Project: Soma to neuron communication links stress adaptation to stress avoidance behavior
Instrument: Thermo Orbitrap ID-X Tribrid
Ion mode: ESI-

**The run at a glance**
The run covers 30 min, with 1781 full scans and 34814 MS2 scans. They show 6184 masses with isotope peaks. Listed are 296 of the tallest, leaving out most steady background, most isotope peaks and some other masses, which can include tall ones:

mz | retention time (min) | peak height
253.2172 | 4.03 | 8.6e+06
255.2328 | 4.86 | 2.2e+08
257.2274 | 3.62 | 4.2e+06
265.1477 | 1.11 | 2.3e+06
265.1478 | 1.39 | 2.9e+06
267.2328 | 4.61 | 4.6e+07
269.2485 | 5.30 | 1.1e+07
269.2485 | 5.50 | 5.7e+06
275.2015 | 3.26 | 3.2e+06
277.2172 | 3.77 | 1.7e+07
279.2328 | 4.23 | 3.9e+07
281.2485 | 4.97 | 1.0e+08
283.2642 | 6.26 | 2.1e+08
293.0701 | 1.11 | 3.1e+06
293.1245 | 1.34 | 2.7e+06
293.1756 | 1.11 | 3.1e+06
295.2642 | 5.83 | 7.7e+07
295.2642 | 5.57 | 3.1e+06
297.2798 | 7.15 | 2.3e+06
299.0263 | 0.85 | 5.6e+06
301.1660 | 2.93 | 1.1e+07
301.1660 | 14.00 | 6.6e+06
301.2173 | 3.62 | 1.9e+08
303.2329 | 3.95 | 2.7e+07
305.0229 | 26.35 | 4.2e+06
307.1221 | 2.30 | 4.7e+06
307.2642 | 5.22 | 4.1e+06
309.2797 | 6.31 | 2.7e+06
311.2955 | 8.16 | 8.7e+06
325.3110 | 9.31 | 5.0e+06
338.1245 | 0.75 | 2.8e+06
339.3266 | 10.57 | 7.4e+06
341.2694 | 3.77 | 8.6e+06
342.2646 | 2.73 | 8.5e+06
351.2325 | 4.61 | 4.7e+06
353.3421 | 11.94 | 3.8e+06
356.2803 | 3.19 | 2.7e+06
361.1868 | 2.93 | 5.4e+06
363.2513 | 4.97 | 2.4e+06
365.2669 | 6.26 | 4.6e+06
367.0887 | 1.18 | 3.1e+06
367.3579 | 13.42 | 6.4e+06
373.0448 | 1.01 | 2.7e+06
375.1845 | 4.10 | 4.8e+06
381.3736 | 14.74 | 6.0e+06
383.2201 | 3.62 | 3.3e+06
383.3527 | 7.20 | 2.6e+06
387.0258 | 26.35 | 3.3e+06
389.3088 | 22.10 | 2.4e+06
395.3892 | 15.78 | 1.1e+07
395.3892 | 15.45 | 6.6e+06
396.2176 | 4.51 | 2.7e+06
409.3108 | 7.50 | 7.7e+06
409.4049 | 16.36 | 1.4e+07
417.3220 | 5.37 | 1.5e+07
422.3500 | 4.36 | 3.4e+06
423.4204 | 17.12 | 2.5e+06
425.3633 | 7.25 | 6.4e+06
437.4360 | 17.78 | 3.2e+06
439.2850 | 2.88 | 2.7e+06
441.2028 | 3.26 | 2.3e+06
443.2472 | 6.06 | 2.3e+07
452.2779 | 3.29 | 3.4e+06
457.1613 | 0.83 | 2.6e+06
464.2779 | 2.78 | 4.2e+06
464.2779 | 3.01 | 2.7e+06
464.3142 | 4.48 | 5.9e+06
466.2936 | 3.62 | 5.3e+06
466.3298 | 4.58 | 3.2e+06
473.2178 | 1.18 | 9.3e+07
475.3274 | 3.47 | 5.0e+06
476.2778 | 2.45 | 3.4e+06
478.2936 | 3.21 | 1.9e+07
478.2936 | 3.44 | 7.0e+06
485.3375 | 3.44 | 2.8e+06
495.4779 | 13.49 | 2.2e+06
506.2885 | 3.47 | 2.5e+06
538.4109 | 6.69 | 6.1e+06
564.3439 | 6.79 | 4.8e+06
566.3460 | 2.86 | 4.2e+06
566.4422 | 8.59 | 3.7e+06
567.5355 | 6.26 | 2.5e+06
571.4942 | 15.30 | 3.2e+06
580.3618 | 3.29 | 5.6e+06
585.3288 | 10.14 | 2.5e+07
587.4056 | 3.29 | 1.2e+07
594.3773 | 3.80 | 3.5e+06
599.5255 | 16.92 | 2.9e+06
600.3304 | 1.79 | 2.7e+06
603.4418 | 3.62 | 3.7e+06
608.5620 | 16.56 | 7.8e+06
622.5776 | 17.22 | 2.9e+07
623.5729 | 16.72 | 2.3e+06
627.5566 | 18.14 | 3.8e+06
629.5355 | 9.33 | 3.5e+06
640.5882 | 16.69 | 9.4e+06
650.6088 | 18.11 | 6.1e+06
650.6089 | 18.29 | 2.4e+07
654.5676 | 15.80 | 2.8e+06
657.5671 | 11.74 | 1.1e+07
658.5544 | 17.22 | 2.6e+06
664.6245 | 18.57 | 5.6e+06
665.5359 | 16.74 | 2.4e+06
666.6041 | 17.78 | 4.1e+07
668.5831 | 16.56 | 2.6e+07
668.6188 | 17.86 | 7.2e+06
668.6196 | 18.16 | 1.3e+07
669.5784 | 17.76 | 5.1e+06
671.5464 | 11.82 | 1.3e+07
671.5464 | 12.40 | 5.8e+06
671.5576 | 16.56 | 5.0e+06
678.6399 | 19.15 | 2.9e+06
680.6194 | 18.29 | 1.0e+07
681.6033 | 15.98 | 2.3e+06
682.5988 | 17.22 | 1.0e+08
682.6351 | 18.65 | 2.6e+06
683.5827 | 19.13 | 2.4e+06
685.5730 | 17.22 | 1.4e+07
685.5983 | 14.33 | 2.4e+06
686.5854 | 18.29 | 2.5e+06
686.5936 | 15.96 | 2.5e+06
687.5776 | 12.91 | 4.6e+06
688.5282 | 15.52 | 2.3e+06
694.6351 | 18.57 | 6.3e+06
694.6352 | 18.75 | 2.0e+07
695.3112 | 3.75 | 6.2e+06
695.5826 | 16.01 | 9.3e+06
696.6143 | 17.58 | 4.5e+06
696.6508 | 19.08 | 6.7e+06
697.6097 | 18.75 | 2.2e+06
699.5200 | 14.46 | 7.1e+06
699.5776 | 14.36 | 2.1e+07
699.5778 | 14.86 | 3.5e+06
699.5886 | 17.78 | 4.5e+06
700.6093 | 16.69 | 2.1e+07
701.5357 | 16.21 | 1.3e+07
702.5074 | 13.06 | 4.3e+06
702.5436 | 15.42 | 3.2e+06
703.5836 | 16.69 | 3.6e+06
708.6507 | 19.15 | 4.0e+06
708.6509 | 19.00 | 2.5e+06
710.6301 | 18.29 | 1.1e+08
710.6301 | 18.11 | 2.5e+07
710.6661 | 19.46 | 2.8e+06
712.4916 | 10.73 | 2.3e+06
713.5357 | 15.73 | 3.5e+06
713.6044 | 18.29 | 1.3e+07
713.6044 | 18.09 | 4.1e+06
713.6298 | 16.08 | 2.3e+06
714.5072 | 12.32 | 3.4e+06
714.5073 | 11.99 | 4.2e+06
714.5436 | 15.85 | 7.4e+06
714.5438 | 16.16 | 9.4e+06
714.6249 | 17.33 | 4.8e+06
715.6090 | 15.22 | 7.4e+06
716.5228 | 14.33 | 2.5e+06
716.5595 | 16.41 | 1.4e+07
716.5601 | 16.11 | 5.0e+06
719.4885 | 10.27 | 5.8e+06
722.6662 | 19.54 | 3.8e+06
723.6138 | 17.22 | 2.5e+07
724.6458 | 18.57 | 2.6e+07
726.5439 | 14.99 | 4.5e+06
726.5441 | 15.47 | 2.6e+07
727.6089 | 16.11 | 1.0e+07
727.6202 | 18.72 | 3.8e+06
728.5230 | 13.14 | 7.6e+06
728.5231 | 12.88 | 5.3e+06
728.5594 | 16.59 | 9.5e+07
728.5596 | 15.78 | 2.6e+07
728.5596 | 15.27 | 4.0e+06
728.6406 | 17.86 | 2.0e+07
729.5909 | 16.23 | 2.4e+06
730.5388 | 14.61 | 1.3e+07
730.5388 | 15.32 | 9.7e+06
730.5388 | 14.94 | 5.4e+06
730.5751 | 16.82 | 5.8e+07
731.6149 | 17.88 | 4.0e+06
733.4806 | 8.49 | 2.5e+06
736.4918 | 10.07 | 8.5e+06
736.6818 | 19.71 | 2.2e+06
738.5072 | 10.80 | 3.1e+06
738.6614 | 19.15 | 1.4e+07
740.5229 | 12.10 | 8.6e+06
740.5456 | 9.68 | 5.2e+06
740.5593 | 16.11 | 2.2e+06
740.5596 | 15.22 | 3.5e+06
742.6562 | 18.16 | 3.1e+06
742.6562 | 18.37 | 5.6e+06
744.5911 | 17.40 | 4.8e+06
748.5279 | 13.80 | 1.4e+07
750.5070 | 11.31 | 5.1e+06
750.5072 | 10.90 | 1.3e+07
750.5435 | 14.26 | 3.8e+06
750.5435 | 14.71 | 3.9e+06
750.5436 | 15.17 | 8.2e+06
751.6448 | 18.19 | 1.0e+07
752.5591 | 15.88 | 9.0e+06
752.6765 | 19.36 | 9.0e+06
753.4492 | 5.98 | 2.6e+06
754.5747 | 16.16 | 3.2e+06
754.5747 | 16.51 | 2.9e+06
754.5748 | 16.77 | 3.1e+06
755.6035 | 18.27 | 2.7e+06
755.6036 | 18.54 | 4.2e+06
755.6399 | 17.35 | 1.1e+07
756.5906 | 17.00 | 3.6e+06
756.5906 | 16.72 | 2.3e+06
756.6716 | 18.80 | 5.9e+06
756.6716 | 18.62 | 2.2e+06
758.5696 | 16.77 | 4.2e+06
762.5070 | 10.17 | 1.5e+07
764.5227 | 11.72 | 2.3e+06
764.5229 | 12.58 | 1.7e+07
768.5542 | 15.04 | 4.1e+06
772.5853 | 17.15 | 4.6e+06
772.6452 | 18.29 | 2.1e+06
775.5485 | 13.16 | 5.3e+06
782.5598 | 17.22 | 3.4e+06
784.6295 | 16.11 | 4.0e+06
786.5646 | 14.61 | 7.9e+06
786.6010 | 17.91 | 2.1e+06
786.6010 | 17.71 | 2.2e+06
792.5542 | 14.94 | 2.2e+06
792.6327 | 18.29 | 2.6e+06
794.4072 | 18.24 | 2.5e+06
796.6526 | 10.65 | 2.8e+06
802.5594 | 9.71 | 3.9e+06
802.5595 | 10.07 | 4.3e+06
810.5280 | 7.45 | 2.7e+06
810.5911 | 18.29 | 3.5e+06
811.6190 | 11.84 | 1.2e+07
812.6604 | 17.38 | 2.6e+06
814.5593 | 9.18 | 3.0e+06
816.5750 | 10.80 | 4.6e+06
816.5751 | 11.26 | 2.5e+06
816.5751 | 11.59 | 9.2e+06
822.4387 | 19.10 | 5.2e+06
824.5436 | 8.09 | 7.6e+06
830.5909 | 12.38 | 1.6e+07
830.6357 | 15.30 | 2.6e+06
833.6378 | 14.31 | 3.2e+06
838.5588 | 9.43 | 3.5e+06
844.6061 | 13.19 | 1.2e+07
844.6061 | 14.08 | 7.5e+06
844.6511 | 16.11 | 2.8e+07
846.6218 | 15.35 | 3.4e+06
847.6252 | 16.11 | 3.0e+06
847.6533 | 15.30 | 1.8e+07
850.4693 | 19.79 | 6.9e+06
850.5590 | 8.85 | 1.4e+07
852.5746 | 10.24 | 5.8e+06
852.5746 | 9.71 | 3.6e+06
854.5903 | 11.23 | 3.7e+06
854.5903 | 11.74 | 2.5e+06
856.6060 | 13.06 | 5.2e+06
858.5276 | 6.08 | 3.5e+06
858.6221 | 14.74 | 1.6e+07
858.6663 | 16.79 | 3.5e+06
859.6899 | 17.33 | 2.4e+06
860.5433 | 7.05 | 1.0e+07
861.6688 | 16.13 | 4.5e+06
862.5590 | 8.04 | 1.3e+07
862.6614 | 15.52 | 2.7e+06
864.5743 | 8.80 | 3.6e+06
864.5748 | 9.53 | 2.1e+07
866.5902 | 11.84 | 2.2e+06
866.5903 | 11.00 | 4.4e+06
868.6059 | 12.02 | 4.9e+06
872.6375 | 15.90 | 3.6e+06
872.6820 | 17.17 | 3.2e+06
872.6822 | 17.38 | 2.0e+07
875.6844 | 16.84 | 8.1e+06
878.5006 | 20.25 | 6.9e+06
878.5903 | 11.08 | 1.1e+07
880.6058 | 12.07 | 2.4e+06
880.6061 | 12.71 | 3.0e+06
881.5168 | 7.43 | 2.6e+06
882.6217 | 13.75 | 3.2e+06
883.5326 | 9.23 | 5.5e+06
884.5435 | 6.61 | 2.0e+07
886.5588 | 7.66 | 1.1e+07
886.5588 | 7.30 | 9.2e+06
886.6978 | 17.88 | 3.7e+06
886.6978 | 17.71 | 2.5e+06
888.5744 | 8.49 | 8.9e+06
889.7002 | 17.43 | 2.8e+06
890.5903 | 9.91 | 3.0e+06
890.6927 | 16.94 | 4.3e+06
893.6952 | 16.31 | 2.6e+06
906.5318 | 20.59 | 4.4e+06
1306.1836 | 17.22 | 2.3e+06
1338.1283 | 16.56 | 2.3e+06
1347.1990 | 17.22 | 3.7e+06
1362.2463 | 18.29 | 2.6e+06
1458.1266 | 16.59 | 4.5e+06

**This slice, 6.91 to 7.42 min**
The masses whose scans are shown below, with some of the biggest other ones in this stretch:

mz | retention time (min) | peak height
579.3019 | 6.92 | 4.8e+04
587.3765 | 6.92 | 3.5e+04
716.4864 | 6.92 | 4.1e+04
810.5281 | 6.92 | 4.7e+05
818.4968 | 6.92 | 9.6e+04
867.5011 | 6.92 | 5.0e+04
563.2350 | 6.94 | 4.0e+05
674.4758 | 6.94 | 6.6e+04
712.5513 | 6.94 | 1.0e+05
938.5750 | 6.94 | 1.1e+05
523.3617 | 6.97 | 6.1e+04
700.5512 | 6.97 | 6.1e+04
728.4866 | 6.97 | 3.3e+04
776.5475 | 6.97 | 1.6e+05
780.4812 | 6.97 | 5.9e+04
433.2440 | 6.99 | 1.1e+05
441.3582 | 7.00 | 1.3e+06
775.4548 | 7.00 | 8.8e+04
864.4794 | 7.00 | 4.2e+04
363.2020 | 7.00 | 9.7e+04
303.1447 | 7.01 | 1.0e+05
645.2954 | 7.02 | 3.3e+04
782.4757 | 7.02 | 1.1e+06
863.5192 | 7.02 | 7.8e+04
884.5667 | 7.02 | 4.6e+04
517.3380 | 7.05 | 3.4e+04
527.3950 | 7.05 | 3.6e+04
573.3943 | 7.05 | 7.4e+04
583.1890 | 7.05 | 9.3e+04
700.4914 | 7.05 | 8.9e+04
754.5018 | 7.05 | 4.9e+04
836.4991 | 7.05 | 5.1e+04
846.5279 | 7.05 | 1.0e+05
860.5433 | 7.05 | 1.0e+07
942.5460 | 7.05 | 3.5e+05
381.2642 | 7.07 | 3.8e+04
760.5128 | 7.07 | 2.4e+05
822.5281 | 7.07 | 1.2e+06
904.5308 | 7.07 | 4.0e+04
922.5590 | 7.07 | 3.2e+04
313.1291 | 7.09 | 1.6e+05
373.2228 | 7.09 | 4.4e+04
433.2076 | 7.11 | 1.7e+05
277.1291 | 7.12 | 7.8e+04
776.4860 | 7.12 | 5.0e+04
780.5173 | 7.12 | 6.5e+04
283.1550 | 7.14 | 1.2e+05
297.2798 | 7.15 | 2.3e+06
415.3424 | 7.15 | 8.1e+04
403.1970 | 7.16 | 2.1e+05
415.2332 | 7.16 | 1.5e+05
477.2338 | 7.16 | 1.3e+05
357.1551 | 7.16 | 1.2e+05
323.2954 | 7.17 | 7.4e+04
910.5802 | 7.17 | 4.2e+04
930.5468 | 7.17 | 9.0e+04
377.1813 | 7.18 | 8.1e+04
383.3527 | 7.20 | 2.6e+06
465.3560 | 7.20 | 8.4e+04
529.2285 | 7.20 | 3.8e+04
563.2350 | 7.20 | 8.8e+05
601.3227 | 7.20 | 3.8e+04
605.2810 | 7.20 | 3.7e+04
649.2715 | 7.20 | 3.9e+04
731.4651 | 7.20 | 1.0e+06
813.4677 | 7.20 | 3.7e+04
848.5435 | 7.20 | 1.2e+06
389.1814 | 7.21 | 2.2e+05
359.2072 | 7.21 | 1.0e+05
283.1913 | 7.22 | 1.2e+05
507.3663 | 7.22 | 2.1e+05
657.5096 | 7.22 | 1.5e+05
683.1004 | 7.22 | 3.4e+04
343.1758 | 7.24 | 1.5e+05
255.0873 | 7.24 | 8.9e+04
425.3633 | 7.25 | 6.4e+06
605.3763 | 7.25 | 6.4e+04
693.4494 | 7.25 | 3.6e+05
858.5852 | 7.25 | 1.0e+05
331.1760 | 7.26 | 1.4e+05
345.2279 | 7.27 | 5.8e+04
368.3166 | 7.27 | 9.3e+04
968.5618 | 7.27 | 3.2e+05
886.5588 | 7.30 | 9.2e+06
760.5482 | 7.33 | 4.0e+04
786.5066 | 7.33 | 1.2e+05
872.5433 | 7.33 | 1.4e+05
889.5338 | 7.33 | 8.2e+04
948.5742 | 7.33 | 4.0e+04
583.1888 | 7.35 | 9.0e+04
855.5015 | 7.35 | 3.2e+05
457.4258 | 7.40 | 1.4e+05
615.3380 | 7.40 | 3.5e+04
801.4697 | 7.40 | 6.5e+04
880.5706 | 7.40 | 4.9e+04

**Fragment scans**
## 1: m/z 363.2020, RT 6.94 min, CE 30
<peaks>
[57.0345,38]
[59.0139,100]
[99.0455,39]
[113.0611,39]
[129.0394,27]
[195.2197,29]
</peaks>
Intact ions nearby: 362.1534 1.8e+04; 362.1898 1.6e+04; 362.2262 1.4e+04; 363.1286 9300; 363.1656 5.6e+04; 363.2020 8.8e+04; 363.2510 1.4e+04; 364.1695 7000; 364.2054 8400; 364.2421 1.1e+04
Composition C17H31O8-; not identified further. (p = 0.94).
Annotated peaks:
57.0345: C3H5O-
59.0139: C2H3O2-
99.0455: C5H7O2-
113.0611: C6H9O2-

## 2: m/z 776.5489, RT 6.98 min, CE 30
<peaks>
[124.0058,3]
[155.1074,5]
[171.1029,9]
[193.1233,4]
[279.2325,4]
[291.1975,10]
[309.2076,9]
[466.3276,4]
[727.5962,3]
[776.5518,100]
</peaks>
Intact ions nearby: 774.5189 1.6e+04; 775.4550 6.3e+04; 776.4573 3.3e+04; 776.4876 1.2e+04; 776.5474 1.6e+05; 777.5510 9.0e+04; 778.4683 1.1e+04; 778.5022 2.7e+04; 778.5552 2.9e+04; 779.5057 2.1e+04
Not annotated.

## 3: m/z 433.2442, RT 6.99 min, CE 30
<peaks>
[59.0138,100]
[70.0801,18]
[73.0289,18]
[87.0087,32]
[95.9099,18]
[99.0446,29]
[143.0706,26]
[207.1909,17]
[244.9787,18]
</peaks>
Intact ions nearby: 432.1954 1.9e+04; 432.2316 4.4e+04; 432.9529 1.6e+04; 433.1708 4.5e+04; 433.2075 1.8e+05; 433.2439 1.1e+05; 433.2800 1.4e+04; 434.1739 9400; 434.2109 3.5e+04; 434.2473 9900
Best ion formula, uncertain: C21H37O9-. (p = 0.60) The spectrum may be mixed.
Annotated peaks:
59.0138: C2H3O2-
73.0289: C3H5O2-
87.0087: C3H3O3-
99.0446: C5H7O2-
143.0706: C7H11O3-

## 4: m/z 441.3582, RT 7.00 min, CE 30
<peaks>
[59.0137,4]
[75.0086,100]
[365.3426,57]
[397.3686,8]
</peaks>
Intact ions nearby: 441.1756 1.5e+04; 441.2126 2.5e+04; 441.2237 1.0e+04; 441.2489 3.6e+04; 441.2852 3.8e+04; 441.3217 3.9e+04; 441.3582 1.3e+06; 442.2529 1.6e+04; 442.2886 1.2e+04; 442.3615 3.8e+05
Best ion formula, uncertain: C26H49O5-. This scan alone may not settle the call. (p = 0.75).
Annotated peaks:
75.0086: C2H3O3-
365.3426: C24H45O2-
397.3686: C25H49O3-

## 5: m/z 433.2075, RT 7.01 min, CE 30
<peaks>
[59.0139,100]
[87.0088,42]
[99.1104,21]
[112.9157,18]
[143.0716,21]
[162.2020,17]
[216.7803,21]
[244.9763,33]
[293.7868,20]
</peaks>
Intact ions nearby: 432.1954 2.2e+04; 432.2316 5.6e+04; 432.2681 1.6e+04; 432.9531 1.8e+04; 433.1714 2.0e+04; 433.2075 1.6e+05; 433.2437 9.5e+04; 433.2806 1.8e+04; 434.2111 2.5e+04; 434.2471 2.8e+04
Best ion formula, uncertain: C20H33O10-. This scan alone may not settle the call. (p = 0.85).
Annotated peaks:
59.0139: C2H3O2-
87.0088: C3H3O3-
143.0716: C7H11O3-

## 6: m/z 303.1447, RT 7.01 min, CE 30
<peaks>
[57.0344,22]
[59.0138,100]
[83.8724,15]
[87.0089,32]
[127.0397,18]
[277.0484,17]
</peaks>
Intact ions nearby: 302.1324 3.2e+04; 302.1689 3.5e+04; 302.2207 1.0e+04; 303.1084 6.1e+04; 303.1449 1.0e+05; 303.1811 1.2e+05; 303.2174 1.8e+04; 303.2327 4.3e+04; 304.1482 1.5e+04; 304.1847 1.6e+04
Composition C14H23O7-; not identified further. (p = 0.93).
Annotated peaks:
57.0344: C3H5O-
59.0138: C2H3O2-
87.0089: C3H3O3-
127.0397: C6H7O3-

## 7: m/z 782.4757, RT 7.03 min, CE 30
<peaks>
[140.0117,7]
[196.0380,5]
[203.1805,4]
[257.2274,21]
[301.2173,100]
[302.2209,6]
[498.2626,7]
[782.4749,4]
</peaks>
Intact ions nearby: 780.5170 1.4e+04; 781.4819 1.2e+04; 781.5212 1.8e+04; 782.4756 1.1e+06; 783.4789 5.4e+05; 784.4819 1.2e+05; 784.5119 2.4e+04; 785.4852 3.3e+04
Fragments are those of a phosphatidylethanolamine. Mass fits PE 20:5_20:5, C45H70NO8P, as [M-H]-.
Annotated peaks:
140.0117: C2H7NO4P-
196.0380: C5H11NO5P-
203.1805: C15H23-
257.2274: C19H29-
301.2173: C20H29O2-
498.2626: C25H41NO7P-
782.4749: precursor

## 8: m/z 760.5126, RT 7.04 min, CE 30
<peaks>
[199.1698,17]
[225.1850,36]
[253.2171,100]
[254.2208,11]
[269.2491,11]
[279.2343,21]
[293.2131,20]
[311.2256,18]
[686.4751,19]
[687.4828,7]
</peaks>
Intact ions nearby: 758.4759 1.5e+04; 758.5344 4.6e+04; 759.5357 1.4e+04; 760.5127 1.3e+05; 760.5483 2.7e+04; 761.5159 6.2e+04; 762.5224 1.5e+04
phosphatidylcholine; PC 30:2; C38H72NO8P; [M+CH3COO]-. Sum composition; the individual chains are not resolved.
Annotated peaks:
199.1698: C12H23O2-
225.1850: C14H25O2-
253.2171: C16H29O2-
269.2491: C17H33O2-
293.2131: C18H29O3-
311.2256: C21H29NO-•
686.4751: C37H69NO8P-

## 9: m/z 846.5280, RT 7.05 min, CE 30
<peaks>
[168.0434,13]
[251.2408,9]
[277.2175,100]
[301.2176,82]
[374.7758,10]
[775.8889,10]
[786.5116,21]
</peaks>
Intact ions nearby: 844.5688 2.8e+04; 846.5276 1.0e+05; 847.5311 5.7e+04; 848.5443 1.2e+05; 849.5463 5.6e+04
phosphatidylcholine; PC 18:3_20:5; C46H76NO8P; [M+HCOO]-. Double-bond positions are not determined.
Annotated peaks:
168.0434: C4H11NO4P-
277.2175: C18H29O2-
301.2176: C20H29O2-

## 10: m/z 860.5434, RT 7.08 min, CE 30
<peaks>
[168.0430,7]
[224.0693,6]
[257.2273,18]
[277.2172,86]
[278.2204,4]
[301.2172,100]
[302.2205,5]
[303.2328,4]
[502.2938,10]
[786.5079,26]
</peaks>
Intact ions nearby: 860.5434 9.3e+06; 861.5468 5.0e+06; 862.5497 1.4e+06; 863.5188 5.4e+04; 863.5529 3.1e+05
[M+CH3COO]- of PC 18:3_20:5, C46H76NO8P (rule-based lipid annotation).
Annotated peaks:
168.0430: C4H11NO4P-
224.0693: C7H15NO5P-
257.2273: C19H29-
277.2172: C18H29O2-
301.2172: C20H29O2-
502.2938: C25H45NO7P-
786.5079: C45H73NO8P-

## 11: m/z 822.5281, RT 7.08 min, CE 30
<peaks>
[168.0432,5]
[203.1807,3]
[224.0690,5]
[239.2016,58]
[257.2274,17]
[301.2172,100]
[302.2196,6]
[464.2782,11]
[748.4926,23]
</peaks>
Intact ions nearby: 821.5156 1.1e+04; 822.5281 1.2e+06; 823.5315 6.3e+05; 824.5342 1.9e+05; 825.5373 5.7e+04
Lipid: PC 15:1_20:5 (C43H74NO8P, [M+CH3COO]-). Double-bond positions are not determined.
Annotated peaks:
168.0432: C4H11NO4P-
224.0690: C7H15NO5P-
239.2016: C15H27O2-
257.2274: C19H29-
301.2172: C20H29O2-
464.2782: C22H43NO7P-
748.4926: C42H71NO8P-

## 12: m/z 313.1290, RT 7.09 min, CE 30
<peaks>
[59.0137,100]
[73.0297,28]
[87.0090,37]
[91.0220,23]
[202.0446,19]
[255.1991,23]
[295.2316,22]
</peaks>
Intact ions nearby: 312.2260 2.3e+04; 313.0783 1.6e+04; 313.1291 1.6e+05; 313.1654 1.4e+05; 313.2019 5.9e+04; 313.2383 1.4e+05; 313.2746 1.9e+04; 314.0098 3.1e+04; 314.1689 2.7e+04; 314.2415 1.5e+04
Composition C15H21O7-; not identified further. This ion alone may not settle the call. (p = 0.95).
Annotated peaks:
59.0137: C2H3O2-
73.0297: C3H5O2-
87.0090: C3H3O3-

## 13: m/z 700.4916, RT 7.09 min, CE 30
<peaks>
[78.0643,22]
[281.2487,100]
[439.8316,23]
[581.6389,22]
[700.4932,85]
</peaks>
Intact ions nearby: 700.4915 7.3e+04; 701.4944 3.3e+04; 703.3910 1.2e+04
Comes out with scan 8, and together they fit one molecule, C38H72NO8P, as [M+CH3COO]- there and [M-H]- here. That would make the ion C38H71NO8P-.
Annotated peaks:
281.2487: C18H33O2-
700.4932: precursor

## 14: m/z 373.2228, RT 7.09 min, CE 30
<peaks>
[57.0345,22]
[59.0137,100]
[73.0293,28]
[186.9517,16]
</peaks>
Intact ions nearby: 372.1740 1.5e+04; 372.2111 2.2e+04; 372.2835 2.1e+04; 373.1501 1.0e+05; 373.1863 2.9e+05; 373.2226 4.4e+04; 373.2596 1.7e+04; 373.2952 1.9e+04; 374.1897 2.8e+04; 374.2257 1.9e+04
Composition C19H33O7-; not identified further. (p = 0.99).
Annotated peaks:
57.0345: C3H5O-
59.0137: C2H3O2-
73.0293: C3H5O2-

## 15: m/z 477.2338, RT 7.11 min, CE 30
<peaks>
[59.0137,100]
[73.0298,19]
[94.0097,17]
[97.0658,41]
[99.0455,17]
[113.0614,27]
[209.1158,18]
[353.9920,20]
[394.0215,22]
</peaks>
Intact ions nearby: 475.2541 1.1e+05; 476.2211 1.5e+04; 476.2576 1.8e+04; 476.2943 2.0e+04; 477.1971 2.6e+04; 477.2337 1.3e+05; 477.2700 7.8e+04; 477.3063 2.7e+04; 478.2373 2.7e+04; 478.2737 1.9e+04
Composition C22H37O11-; not identified further. (p = 0.96).
Annotated peaks:
59.0137: C2H3O2-
73.0298: C3H5O2-
97.0658: C6H9O-
99.0455: C5H7O2-
113.0614: C6H9O2-

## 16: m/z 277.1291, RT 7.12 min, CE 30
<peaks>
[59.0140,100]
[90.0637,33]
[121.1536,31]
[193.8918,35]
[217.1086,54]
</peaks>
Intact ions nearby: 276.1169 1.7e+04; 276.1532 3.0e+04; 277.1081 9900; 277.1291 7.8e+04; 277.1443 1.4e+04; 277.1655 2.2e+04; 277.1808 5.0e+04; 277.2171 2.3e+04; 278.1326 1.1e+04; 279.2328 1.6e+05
Composition C12H21O7-; not identified further. (p = 0.93).
Annotated peaks:
59.0140: C2H3O2-
217.1086: C10H17O5-

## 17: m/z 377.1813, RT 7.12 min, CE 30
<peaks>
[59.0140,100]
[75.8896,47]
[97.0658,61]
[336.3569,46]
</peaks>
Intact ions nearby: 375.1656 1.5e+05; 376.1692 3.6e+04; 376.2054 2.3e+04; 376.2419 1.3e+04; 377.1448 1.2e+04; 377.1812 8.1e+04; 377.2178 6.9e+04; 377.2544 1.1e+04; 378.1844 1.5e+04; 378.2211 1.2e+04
Composition C17H29O9-; not identified further. (p = 0.95).
Annotated peaks:
59.0140: C2H3O2-
97.0658: C6H9O-

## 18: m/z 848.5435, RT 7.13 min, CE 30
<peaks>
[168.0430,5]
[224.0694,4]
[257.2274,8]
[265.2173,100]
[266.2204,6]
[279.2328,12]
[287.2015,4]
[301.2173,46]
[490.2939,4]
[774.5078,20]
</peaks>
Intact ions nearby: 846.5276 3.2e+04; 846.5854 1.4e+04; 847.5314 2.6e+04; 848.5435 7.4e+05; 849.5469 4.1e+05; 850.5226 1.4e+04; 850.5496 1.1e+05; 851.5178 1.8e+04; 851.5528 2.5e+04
PC 17:2_20:5, C45H76NO8P, [M+CH3COO]-; phosphatidylcholine by its class-specific fragments.
Annotated peaks:
168.0430: C4H11NO4P-
257.2274: C19H29-
265.2173: C17H29O2-
279.2328: C18H31O2-
301.2173: C20H29O2-
774.5078: C44H73NO8P-

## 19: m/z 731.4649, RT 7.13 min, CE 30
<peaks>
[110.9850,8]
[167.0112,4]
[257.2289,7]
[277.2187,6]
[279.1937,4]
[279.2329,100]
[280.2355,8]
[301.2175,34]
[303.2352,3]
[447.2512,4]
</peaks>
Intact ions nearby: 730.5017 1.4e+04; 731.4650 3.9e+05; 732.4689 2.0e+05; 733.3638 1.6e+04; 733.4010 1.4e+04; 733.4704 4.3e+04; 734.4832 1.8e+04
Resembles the [M-H]- spectrum of *OCC(COP(=O)(O)OC)O* with * = 2 chains, 40:7 in total (m/z 759.4970); the precursor differs by -C2H4. Formula C42H69O8P, [M-H]-. The scaffold is a hypothesis.
Annotated peaks:
167.0112: C4H8O5P-
279.2329: C18H31O2-
301.2175: C20H29O2-

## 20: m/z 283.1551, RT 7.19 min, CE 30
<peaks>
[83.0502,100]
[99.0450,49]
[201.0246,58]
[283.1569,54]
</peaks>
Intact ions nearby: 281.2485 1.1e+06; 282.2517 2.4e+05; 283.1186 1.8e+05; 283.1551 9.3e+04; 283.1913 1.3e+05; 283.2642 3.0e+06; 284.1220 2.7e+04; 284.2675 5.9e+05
Composition C15H23O5-; not identified further. (p = 0.90).
Annotated peaks:
83.0502: C5H7O-
99.0450: C5H7O2-
283.1569: precursor

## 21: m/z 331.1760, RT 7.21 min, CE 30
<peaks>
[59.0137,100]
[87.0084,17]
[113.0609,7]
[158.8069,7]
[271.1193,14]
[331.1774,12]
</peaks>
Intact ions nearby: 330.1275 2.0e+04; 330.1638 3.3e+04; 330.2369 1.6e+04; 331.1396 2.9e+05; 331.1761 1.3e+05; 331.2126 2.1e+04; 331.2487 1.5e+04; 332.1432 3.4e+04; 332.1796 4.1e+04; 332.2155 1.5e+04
Composition C16H27O7-; not identified further. (p = 0.98).
Annotated peaks:
59.0137: C2H3O2-
87.0084: C3H3O3-
113.0609: C6H9O2-
271.1193: C13H19O6-
331.1774: precursor

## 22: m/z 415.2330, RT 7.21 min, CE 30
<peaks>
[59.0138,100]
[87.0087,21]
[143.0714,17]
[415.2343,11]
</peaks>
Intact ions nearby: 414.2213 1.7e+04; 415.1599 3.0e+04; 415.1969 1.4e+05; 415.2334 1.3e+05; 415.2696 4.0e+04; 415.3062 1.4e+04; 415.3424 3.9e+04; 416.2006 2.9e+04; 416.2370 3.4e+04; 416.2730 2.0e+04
Composition C21H35O8-; not identified further. (p = 0.98).
Annotated peaks:
59.0138: C2H3O2-
87.0087: C3H3O3-
143.0714: C7H11O3-
415.2343: precursor

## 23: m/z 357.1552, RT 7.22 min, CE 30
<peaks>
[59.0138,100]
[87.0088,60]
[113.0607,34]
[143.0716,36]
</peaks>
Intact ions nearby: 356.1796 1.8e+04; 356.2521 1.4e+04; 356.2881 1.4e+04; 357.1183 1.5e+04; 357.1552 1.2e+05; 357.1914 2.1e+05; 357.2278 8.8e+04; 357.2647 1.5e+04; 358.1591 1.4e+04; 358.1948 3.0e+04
Composition C17H25O8-; not identified further. (p = 0.96).
Annotated peaks:
59.0138: C2H3O2-
87.0088: C3H3O3-
113.0607: C6H9O2-
143.0716: C7H11O3-

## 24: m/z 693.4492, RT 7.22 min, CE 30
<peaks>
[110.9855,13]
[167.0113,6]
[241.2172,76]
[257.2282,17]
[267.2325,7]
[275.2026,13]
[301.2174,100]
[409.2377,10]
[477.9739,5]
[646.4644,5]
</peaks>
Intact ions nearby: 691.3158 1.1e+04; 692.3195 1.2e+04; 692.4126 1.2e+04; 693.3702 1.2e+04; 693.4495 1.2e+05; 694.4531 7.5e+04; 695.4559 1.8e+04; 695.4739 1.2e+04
Tentative: *OCC(COP(=O)(O)OC)O* with * = 2 chains, 35:5 in total (C39H67O8P, [M-H]-).
Annotated peaks:
167.0113: C4H8O5P-
241.2172: C15H29O2-
257.2282: C19H29-
301.2174: C20H29O2-

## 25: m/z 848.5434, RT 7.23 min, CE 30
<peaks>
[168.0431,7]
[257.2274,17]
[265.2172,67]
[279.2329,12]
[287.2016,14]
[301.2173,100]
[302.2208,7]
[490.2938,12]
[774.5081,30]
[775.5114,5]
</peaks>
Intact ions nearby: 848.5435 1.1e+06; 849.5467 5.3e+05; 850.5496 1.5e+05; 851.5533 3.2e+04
phosphatidylcholine; PC 17:2_20:5; C45H76NO8P; [M+CH3COO]-. Chain lengths come from the fragments; sn-positions and double-bond positions are open.
Annotated peaks:
168.0431: C4H11NO4P-
257.2274: C19H29-
265.2172: C17H29O2-
279.2329: C18H31O2-
287.2016: C19H27O2-
301.2173: C20H29O2-
490.2938: C24H45NO7P-
774.5081: C44H73NO8P-

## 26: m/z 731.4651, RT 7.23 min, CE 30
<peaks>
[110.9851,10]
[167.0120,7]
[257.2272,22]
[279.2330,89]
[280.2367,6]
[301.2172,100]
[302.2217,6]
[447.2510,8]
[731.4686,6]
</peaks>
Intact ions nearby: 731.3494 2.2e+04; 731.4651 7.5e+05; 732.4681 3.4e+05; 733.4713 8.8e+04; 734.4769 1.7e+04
Ion C42H68O8P-, likely [M-H]- of C42H69O8P; structure open. (p = 0.99). Class: Glycerophospholipids.
Annotated peaks:
110.9851: CH4O4P-
167.0120: C4H8O5P-
257.2272: C19H29-
279.2330: C18H31O2-
301.2172: C20H29O2-
447.2510: C22H40O7P-
731.4686: precursor
Candidates for C42H69O8P [M-H]-, with the chance of each:
CCC=CCC=CCC=CCC=CCC=CCCCC(=O)OC(COC(=O)CCCCCCCC=CCC=CCCCCC)COP(=O)(O)OC: 46%
CCC=CCC=CCC=CCC=CCC=CCCCC(=O)OCC(COP(=O)(O)OC)OC(=O)CCCCCCCC=CCC=CCCCCC (in silico): 6%
not listed: 48%

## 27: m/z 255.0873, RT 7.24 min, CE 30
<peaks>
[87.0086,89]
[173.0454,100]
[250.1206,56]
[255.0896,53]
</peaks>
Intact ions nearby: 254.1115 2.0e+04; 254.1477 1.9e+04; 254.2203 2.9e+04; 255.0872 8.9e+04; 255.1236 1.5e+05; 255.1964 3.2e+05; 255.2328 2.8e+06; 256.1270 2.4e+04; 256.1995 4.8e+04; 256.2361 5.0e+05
Composition C12H15O6-; not identified further. (p = 0.93).
Annotated peaks:
87.0086: C3H3O3-
173.0454: C7H9O5-
255.0896: precursor

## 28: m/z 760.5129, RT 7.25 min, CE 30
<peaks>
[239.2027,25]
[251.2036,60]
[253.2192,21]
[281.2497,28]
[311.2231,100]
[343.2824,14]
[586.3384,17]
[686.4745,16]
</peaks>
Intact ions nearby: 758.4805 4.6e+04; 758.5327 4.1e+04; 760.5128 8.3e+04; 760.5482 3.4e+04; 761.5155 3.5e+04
[M+CH3COO]- of PC 15:1_15:1, C38H72NO8P (rule-based lipid annotation).
Annotated peaks:
311.2231: C18H31O4-
686.4745: C37H69NO8P-

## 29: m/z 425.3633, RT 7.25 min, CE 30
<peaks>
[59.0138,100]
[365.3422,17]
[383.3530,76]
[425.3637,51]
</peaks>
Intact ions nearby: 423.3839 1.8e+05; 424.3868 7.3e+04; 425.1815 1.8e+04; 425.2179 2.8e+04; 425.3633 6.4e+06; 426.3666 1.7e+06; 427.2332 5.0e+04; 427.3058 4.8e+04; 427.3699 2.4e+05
Composition C26H49O4-; not identified further. (p = 1.00). Class: Fatty Acyls.
Annotated peaks:
59.0138: C2H3O2-
365.3422: C24H45O2-
383.3530: C24H47O3-
425.3637: precursor

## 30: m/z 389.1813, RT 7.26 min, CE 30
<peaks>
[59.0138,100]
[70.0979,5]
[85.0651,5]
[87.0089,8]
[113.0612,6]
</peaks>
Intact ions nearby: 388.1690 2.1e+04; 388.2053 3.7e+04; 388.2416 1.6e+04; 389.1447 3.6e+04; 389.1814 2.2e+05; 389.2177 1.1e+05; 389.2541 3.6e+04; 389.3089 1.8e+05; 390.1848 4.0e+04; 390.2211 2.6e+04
Composition C18H29O9-; not identified further. (p = 0.98).
Annotated peaks:
59.0138: C2H3O2-
85.0651: C5H9O-
87.0089: C3H3O3-
113.0612: C6H9O2-

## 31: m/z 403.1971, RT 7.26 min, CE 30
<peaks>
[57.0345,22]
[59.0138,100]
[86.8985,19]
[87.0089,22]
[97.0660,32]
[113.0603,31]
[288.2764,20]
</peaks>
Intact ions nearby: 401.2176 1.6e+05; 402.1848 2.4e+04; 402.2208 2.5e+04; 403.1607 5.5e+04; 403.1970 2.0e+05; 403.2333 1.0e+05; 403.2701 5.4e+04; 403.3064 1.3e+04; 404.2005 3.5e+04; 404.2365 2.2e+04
Composition C19H31O9-; not identified further. (p = 0.99).
Annotated peaks:
57.0345: C3H5O-
59.0138: C2H3O2-
87.0089: C3H3O3-
97.0660: C6H9O-
113.0603: C6H9O2-

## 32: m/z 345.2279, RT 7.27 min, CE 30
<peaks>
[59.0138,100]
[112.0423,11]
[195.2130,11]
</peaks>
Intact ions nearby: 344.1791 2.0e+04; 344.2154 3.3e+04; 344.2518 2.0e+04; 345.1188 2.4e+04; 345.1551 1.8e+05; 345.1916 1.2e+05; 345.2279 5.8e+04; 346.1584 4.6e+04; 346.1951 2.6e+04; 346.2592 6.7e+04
Composition C18H33O6-; not identified further. (p = 0.99).
Annotated peaks:
59.0138: C2H3O2-

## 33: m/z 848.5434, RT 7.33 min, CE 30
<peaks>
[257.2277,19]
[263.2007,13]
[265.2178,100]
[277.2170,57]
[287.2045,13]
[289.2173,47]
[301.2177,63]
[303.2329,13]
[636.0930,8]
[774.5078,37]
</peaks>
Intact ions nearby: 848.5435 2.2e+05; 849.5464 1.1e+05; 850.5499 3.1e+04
Fragments are those of a phosphatidylcholine. Mass fits PC 37:7, C45H76NO8P, as [M+CH3COO]-.
Annotated peaks:
257.2277: C19H29-
263.2007: C17H27O2-
265.2178: C17H29O2-
277.2170: C18H29O2-
289.2173: C19H29O2-
301.2177: C20H29O2-
303.2329: C20H31O2-
774.5078: C44H73NO8P-

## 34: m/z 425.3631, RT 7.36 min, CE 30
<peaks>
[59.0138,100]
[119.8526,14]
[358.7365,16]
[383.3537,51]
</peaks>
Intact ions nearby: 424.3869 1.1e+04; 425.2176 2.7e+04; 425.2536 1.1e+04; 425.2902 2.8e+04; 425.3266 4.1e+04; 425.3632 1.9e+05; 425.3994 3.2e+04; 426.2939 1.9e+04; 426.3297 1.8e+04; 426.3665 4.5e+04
Composition C26H49O4-; not identified further. (p = 0.99).
Annotated peaks:
59.0138: C2H3O2-
383.3537: C24H47O3-
Candidates for C26H50O4 [M-H]-, with the chance of each:
2-(acetyloxy)tetracosanoic acid, CCCCCCCCCCCCCCCCCCCCCCC(OC(C)=O)C(=O)O: 26%
not listed: 74%

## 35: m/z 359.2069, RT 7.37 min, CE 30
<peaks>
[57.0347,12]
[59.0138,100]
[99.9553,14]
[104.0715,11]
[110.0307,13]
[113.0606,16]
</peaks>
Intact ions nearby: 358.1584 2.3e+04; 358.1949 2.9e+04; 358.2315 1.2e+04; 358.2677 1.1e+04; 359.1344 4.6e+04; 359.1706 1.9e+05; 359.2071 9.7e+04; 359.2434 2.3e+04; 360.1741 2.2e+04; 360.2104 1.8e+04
Composition C18H31O7-; not identified further. (p = 0.92).
Annotated peaks:
57.0347: C3H5O-
59.0138: C2H3O2-
113.0606: C6H9O2-

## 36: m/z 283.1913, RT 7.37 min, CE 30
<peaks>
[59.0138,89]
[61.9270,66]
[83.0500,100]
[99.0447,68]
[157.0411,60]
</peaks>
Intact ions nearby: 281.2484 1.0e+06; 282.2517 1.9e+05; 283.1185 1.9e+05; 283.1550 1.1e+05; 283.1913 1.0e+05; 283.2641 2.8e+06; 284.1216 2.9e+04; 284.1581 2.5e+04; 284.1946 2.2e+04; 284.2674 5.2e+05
Composition C16H27O4-; not identified further. (p = 0.94).
Annotated peaks:
59.0138: C2H3O2-
83.0500: C5H7O-
99.0447: C5H7O2-

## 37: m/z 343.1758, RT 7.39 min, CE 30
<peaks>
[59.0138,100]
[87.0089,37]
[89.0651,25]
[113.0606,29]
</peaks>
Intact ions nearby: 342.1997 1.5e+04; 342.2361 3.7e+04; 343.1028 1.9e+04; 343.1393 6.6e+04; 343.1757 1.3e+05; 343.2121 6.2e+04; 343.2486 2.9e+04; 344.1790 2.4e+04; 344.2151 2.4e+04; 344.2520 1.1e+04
Composition C17H27O7-; not identified further. (p = 0.99).
Annotated peaks:
59.0138: C2H3O2-
87.0089: C3H3O3-
113.0606: C6H9O2-

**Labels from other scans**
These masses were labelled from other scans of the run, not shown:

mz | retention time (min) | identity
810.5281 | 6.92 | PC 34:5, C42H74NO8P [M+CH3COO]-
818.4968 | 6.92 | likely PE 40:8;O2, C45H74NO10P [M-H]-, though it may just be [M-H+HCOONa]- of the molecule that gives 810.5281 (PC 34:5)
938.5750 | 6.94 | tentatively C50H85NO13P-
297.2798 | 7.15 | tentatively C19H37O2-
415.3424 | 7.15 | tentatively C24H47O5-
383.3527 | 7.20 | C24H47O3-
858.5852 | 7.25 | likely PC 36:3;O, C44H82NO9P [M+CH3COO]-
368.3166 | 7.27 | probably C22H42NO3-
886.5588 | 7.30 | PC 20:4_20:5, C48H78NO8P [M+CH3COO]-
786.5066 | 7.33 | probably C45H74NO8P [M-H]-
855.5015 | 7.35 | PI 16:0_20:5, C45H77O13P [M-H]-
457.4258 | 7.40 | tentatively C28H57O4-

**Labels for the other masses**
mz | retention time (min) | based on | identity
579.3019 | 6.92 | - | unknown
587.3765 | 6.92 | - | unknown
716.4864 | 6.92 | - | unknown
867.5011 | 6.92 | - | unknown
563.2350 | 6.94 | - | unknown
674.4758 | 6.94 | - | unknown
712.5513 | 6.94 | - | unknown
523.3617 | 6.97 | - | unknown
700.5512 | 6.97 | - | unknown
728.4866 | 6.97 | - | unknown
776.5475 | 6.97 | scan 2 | unknown
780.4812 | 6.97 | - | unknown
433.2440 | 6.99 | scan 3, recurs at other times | tentatively C21H37O9- (the spectrum may be mixed) (perhaps background, or a peak's tail)
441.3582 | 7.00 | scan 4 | tentatively C26H49O5-
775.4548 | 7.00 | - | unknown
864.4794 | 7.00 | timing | probably [M-H+CH3COONa]- of the molecule that gives 782.4757 (PE 20:5_20:5)
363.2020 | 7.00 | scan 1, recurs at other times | C17H31O8- (perhaps background, or a peak's tail)
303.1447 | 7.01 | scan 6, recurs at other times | C14H23O7- (perhaps background, or a peak's tail)
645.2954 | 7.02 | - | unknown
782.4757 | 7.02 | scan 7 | PE 20:5_20:5, C45H70NO8P [M-H]-
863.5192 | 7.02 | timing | probably [M+NO3]- of the molecule that gives 860.5433 (PC 18:3_20:5)
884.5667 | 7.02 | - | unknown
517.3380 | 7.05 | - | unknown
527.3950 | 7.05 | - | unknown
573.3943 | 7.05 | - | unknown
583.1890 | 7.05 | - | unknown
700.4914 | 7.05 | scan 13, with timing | probably [M-H]- of the molecule that gives 760.5128 (PC 30:2)
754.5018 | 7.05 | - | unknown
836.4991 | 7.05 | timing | probably [M+Cl]- of the molecule that gives 860.5433 (PC 18:3_20:5)
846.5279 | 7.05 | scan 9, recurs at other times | PC 18:3_20:5, C46H76NO8P [M+HCOO]- (perhaps background, or a peak's tail)
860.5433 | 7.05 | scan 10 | PC 18:3_20:5, C46H76NO8P [M+CH3COO]-
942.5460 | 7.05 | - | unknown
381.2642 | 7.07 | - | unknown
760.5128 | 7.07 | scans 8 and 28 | PC 30:2, C38H72NO8P [M+CH3COO]-
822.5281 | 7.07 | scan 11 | PC 15:1_20:5, C43H74NO8P [M+CH3COO]-
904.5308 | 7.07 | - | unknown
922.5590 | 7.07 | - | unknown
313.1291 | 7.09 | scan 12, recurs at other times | probably C15H21O7- (perhaps background, or a peak's tail)
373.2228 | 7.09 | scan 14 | C19H33O7-
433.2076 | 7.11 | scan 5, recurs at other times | tentatively C20H33O10- (perhaps background, or a peak's tail)
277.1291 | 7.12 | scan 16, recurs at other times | C12H21O7- (perhaps background, or a peak's tail)
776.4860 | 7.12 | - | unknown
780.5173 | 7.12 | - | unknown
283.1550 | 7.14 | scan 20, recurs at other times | C15H23O5- (perhaps background, or a peak's tail)
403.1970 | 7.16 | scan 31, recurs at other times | C19H31O9- (perhaps background, or a peak's tail)
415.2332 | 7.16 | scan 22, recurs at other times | C21H35O8- (perhaps background, or a peak's tail)
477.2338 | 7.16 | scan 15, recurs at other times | C22H37O11- (perhaps background, or a peak's tail)
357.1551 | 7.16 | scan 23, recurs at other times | C17H25O8- (perhaps background, or a peak's tail)
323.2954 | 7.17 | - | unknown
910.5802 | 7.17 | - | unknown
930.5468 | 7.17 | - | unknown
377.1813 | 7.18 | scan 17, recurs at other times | C17H29O9- (perhaps background, or a peak's tail)
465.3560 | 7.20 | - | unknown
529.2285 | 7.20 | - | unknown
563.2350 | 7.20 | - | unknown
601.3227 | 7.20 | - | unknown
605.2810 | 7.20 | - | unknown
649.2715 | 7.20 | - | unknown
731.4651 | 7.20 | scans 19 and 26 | probably C42H69O8P [M-H]-
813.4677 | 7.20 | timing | probably [M-H+CH3COONa]- of the molecule that gives 731.4651 (C42H69O8P)
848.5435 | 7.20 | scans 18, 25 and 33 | PC 17:2_20:5, C45H76NO8P [M+CH3COO]-
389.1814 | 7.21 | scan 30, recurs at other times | C18H29O9- (perhaps background, or a peak's tail)
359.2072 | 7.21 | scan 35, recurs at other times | C18H31O7- (perhaps background, or a peak's tail)
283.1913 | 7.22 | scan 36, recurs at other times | C16H27O4- (perhaps background, or a peak's tail)
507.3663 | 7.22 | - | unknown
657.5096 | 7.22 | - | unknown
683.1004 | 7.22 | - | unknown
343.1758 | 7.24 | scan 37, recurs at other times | C17H27O7- (perhaps background, or a peak's tail)
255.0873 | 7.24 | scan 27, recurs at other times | C12H15O6- (perhaps background, or a peak's tail)
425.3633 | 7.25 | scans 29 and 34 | C26H49O4-
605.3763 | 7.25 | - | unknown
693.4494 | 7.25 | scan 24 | probably C39H67O8P [M-H]-
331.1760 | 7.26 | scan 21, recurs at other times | C16H27O7- (perhaps background, or a peak's tail)
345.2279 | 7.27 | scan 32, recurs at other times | C18H33O6- (perhaps background, or a peak's tail)
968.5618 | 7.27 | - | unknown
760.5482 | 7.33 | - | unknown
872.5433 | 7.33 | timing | probably [M+HCOO]- of the molecule that gives 886.5588 (PC 20:4_20:5)
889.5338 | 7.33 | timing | probably [M+NO3]- of the molecule that gives 886.5588 (PC 20:4_20:5)
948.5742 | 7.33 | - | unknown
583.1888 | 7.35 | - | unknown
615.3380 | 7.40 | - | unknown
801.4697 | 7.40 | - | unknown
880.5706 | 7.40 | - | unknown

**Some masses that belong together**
- At 7.02 min, 2 masses probably come from one molecule, PE 20:5_20:5 (C45H70NO8P): 782.4757 [M-H]- and 864.4794 [M-H+CH3COONa]-.
- At 7.05 min, 3 masses probably come from one molecule, PC 18:3_20:5 (C46H76NO8P): 860.5433 [M+CH3COO]-, 836.4991 [M+Cl]- and 863.5192 [M+NO3]-.
- At 7.07 min, 2 masses probably come from one molecule, PC 30:2 (C38H72NO8P): 760.5128 [M+CH3COO]- and 700.4914 [M-H]-.
- At 7.20 min, 2 masses probably come from one molecule, C42H69O8P: 731.4651 [M-H]- and 813.4677 [M-H+CH3COONa]-.
- At 7.30 min, 3 masses probably come from one molecule, PC 20:4_20:5 (C48H78NO8P): 886.5588 [M+CH3COO]-, 872.5433 [M+HCOO]- and 889.5338 [M+NO3]-.